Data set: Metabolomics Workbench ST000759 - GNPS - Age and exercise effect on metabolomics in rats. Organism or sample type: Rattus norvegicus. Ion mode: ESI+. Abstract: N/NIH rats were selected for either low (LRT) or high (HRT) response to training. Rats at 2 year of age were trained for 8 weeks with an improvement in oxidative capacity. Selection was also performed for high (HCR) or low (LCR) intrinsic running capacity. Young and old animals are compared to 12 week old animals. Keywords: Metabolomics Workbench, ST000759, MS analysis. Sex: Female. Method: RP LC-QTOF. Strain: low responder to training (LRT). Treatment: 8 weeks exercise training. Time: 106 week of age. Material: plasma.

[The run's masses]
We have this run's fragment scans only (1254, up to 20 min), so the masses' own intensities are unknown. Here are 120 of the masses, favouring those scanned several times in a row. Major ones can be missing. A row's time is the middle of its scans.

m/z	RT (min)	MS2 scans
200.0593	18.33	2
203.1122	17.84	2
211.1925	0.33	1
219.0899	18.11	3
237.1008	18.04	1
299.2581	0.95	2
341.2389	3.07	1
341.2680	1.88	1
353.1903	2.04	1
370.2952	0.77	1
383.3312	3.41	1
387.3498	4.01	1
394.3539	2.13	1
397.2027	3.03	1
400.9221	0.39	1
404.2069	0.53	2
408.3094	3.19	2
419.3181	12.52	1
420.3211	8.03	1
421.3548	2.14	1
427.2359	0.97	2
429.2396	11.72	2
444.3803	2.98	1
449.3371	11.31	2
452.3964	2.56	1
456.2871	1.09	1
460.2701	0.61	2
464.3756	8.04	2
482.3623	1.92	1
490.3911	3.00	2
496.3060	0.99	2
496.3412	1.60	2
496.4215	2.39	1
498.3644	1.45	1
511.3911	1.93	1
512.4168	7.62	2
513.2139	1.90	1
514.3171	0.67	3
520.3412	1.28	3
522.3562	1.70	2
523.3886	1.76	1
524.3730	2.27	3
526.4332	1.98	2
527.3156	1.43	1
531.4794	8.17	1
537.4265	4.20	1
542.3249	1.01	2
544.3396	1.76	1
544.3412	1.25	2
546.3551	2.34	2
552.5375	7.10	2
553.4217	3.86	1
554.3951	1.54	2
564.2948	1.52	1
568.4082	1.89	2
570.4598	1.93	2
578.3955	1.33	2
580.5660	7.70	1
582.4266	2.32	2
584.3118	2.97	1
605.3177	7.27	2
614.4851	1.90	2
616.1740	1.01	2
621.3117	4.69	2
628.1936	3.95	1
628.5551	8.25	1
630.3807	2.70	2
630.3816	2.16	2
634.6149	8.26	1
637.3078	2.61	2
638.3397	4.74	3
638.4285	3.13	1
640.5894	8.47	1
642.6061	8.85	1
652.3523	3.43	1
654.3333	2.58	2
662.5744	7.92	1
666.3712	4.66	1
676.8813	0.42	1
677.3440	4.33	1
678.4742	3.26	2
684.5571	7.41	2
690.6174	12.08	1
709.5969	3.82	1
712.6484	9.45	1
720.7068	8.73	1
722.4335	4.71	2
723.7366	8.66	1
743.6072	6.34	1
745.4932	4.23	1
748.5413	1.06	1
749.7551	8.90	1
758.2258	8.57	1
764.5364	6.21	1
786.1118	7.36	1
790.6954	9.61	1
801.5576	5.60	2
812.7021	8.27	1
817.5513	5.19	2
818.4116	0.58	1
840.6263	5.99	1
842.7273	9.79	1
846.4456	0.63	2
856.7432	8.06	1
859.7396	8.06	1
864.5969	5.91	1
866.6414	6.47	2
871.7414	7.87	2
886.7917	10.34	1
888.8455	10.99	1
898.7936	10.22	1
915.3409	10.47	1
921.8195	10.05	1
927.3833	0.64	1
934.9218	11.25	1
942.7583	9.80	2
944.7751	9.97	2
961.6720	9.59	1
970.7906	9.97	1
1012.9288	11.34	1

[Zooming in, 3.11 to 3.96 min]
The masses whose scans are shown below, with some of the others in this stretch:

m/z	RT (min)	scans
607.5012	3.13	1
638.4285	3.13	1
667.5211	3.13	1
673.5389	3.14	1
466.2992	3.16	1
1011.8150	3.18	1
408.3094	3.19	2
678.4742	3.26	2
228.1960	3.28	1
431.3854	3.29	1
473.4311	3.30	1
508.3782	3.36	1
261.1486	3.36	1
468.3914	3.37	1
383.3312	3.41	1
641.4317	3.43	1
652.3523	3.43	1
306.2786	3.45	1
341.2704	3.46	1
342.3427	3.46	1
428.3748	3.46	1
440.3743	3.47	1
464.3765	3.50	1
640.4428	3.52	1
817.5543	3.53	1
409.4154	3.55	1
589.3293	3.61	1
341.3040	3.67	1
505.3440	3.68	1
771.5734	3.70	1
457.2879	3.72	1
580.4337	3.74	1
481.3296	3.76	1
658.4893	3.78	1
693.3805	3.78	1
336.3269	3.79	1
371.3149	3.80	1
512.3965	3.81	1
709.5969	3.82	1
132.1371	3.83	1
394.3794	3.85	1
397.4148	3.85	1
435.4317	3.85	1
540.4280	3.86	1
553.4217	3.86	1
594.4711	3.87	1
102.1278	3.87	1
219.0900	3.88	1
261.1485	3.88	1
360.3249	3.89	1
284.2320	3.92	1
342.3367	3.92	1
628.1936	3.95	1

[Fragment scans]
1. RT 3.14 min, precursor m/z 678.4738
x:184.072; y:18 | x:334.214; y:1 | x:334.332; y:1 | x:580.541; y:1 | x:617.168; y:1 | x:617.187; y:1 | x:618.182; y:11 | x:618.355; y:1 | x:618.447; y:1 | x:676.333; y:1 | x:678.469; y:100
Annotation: Tentatively the lipid PC 27:1;O (C35H68NO9P, [M+H]+).
Fragment ions: 184.072 = C5H15NO4P+ | 334.214 = C16H33NO4P+ | 678.469 = C35H69NO9P+ (precursor)

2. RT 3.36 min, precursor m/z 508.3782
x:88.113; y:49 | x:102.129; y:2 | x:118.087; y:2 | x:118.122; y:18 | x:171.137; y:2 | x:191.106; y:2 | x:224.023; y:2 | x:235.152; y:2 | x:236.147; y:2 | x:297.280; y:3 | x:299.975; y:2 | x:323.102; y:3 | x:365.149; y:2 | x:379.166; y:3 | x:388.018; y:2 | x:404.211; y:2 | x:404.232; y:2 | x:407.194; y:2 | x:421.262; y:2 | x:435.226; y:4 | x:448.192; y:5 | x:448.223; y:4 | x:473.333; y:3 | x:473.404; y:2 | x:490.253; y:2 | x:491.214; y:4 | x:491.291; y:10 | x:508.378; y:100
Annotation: Fragments with one fitting formula: 118.122 C6H16NO+, 88.113 C5H14N+. Formula candidates: C26H55NO6P+ 0.27; C33H50NO3+ 0.11. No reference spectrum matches.

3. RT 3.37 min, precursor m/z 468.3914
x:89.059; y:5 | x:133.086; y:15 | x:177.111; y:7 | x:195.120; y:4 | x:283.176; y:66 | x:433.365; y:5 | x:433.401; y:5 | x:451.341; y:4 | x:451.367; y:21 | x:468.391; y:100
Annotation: Tentatively Hexaethylene glycol monododecyl ether, CCCCCCCCCCCCOCCOCCOCCOCCOCCOCCO or a related isomer (C24H50O7, [M+NH4]+). Class: Organooxygen compounds.
Fragment ions: 283.176 = C12H27O7+ | 451.367 = C24H51O7+ | 468.391 = C24H54NO7+ (precursor)
Possible structures for C24H50O7 [M+NH4]+ (probability): Hexaethylene glycol monododecyl ether, CCCCCCCCCCCCOCCOCCOCCOCCOCCOCCO, p=0.27 | CCCCCCCCCCC(C)OCCOCCOCCOCCOCCOCCO (in silico), p=0.04 | CCCCCCCC(CCCC)OCCOCCOCCOCCOCCOCCO, p=0.03 | not listed, p=0.66

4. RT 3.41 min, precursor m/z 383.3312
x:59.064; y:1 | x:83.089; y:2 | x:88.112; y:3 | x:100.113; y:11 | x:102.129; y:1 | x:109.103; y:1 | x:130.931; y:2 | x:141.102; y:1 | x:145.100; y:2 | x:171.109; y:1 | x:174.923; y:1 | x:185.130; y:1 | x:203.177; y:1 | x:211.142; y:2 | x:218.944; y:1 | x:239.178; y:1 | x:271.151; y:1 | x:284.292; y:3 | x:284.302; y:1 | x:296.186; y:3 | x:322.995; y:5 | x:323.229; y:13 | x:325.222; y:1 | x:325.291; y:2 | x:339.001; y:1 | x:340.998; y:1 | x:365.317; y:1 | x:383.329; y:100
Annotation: Fragments with one fitting formula: 109.103 C8H13+, 100.113 C6H14N+, 88.112 C5H14N+. No formula scored well. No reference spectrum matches.

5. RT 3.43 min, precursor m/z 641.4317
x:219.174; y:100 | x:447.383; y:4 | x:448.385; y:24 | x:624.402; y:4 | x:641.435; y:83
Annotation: Formula candidates: C36H57N4O6+ 0.11. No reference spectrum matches.

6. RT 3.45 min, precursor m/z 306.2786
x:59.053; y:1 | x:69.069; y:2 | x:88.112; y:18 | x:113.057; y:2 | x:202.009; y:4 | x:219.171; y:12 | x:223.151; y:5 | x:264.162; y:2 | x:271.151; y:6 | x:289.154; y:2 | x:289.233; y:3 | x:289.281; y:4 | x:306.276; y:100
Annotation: Fragments with one fitting formula: 88.112 C5H14N+, 69.069 C5H9+. No formula scored well. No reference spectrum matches.

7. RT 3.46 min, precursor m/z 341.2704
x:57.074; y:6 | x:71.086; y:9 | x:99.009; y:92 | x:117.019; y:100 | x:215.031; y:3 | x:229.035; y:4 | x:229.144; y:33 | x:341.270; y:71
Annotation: Likely Bis(2-ethylhexyl), CCCCC(CC)COC(=O)C=CC(=O)OCC(CC)CCCC (C20H36O4, [M+H]+). Class: Fatty Acyls.
Fragment ions: 71.086 = C5H11+ | 99.009 = C4H3O3+ | 117.019 = C4H5O4+ | 229.144 = C12H21O4+ from *OC(=O)C=CC(=O)OCC(CC)CCCC | 341.270 = C20H37O4+ (precursor)
Possible structures for C20H36O4 [M+H]+ (probability): Bis(2-ethylhexyl), CCCCC(CC)COC(=O)C=CC(=O)OCC(CC)CCCC, p=0.80 | not listed, p=0.20

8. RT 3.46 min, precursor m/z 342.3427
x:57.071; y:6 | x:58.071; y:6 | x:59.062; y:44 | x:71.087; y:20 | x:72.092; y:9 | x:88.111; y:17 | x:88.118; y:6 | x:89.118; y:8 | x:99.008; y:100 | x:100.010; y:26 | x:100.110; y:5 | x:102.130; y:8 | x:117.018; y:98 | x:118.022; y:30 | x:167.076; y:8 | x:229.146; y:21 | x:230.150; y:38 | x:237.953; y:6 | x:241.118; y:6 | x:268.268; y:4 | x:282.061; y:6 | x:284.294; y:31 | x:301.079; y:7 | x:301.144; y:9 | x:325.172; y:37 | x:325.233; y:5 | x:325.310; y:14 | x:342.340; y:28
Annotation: Fragments with one fitting formula: 99.008 C4H3O3+, 57.071 C4H9+. No formula scored well. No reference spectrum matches.

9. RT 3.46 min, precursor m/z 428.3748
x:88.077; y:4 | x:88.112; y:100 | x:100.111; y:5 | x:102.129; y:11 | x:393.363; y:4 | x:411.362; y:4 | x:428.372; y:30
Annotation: Ion formula probably C25H50NO4+.
Fragment ions: 88.077 = C4H10NO+ | 88.112 = C5H14N+ | 102.129 = C6H16N+ | 428.372 = C25H50NO4+ (precursor)

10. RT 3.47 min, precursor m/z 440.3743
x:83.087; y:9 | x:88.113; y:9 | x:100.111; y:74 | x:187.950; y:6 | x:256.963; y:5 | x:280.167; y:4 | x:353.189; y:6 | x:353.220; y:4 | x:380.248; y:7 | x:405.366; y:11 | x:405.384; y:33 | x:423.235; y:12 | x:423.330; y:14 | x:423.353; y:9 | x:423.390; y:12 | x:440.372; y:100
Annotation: Ion formula probably C26H50NO4+.

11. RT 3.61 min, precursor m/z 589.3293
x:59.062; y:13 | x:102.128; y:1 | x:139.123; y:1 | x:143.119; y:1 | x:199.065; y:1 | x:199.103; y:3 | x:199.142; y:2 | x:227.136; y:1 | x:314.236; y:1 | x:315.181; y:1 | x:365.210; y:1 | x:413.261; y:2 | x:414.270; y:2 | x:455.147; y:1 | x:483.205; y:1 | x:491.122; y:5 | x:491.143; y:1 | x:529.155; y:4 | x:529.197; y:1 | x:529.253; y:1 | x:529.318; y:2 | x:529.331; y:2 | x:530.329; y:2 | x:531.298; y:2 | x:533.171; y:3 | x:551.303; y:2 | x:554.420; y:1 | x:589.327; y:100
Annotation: Fragments with one fitting formula: 143.119 C7H15N2O+, 102.128 C6H16N+. No formula scored well. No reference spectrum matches.

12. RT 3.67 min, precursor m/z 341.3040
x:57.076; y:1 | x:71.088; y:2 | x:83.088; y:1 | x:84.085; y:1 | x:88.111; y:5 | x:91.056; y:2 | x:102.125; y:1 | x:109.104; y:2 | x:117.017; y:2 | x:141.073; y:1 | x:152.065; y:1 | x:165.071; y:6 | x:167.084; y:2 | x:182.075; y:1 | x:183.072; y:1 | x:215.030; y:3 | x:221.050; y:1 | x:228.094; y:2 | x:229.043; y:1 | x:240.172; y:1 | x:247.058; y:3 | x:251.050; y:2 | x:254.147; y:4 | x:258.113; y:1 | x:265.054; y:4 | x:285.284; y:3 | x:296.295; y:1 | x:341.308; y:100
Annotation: Fragments with one fitting formula: 91.056 C7H7+, 88.111 C5H14N+. No formula scored well. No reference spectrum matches.

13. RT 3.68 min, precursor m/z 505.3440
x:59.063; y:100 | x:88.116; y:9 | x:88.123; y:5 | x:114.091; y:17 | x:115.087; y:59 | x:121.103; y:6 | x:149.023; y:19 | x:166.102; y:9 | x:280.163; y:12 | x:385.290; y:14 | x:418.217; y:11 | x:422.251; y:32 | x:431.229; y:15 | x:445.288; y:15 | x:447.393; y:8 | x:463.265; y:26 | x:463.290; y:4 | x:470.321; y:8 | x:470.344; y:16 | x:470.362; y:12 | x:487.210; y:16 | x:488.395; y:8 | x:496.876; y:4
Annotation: Fragments with one fitting formula: 121.103 C9H13+, 115.087 C5H11N2O+. No formula scored well. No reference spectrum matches.

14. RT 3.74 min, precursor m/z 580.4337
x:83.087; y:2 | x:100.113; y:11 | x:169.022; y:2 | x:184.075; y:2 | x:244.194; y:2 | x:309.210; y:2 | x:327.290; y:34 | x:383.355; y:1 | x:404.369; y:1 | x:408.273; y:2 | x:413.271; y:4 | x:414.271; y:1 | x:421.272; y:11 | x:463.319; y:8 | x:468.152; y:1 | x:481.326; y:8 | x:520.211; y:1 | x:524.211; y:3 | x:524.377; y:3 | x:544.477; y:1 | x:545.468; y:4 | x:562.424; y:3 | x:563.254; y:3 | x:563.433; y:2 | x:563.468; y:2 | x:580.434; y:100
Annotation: Tentatively the lipid PE O-25:0 (C30H62NO7P, [M+H]+).
Fragment ions: 100.113 = C6H14N+ | 327.290 = C20H39O3+ | 413.271 = C19H42O7P+ | 421.272 = C21H42O6P+ | 463.319 = C24H48O6P+ | 524.377 = C26H55NO7P+ | 562.424 = C30H61NO6P+ | 580.434 = C30H63NO7P+ (precursor)

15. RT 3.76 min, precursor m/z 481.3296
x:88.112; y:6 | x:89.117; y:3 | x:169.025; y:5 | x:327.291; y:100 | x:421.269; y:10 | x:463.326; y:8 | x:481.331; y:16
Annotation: Fragments with one fitting formula: 88.112 C5H14N+. Formula candidates: C26H45N2O6+ 0.27. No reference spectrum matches.

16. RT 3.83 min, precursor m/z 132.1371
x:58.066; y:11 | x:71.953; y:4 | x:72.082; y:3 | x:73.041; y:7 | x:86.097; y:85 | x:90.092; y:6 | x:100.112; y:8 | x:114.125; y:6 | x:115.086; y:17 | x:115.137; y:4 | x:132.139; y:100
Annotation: Fragments with one fitting formula: 100.112 C6H14N+, 86.097 C5H12N+, 58.066 C3H8N+. No formula scored well. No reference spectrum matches.

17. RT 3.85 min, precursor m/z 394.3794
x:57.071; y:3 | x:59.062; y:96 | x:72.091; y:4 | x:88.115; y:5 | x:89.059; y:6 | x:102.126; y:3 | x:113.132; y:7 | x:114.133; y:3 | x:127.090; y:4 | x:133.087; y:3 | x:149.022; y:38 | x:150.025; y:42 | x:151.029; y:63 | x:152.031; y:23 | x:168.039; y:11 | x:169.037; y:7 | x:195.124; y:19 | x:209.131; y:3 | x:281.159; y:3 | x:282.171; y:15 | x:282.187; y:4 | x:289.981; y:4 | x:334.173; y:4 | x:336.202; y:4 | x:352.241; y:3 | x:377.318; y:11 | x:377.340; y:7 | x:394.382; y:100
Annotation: Fragments with one fitting formula: 113.132 C8H17+, 89.059 C4H9O2+. No formula scored well. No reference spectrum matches.

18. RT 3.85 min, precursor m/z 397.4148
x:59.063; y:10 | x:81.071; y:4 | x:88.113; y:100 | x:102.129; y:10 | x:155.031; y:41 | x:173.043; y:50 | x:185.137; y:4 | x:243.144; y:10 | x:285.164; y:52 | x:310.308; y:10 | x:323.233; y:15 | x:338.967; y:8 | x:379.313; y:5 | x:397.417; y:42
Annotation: Fragments with one fitting formula: 102.129 C6H16N+, 88.113 C5H14N+. No formula scored well. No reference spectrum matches.

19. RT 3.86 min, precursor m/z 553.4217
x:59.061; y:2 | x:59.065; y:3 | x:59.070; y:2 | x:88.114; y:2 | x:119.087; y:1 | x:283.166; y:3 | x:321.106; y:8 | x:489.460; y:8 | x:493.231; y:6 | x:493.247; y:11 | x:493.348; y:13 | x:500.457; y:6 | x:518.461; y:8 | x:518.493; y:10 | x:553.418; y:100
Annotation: Ion formula probably C31H57N2O6+. Another ion of the same compound would help confirm this.

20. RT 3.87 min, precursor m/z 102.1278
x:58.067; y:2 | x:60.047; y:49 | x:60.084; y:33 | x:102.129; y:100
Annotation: Ion formula probably C6H16N+.

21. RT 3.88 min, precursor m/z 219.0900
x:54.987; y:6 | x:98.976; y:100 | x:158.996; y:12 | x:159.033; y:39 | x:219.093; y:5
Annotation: Likely metal adduct ion.

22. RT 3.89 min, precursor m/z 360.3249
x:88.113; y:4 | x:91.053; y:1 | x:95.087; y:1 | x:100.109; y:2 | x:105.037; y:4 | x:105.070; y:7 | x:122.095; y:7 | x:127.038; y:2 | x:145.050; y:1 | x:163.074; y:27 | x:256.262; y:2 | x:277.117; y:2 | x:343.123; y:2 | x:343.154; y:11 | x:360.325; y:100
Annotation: The ion is C24H42NO+.

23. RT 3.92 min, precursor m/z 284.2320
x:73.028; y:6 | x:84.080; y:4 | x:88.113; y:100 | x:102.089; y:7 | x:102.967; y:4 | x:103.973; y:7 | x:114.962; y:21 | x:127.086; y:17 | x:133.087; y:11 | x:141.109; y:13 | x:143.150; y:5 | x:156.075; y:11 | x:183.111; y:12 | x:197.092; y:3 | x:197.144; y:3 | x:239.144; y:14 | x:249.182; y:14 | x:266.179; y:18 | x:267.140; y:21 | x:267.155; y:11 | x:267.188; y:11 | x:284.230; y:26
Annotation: Fragments with one fitting formula: 88.113 C5H14N+, 73.028 C3H5O2+. No formula scored well. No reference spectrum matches.

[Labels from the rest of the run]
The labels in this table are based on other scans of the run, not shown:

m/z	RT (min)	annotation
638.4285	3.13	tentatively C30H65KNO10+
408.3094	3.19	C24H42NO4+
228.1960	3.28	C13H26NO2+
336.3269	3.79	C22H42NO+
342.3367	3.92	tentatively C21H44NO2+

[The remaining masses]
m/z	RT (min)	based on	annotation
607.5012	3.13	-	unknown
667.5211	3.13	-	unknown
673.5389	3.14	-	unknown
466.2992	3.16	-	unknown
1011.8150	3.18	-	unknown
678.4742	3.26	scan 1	tentatively PC 27:1;O, C35H68NO9P [M+H]+
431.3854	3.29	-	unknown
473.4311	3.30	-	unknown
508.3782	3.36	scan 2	unknown
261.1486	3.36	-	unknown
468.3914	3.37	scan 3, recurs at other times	tentatively Hexaethylene glycol monododecyl ether or an isomer, C24H50O7 [M+NH4]+, usually a lab contaminant (perhaps background, or a peak's tail)
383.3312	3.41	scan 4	unknown
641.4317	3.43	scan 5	unknown
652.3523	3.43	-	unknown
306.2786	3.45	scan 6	unknown
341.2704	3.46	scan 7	likely Bis(2-ethylhexyl), C20H36O4 [M+H]+, usually a lab contaminant
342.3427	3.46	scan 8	unknown
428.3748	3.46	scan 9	tentatively C25H50NO4+
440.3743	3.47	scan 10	tentatively C26H50NO4+
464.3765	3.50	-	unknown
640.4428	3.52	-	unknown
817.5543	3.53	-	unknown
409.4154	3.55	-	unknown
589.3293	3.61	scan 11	unknown
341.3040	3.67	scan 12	unknown
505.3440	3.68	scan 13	unknown
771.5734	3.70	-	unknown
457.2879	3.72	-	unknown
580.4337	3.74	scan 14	tentatively PE O-25:0, C30H62NO7P [M+H]+
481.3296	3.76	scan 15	unknown
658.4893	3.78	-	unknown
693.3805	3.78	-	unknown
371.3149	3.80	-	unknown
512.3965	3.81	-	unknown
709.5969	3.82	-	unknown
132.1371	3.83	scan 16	unknown
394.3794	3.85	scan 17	unknown
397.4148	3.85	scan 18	unknown
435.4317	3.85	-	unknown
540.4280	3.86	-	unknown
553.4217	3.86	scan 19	tentatively C31H57N2O6+
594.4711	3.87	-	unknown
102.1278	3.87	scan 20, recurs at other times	tentatively C6H16N+ (perhaps background, or a peak's tail)
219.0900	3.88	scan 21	probably a metal adduct ion
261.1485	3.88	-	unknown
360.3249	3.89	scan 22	probably C24H42NO+
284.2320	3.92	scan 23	unknown
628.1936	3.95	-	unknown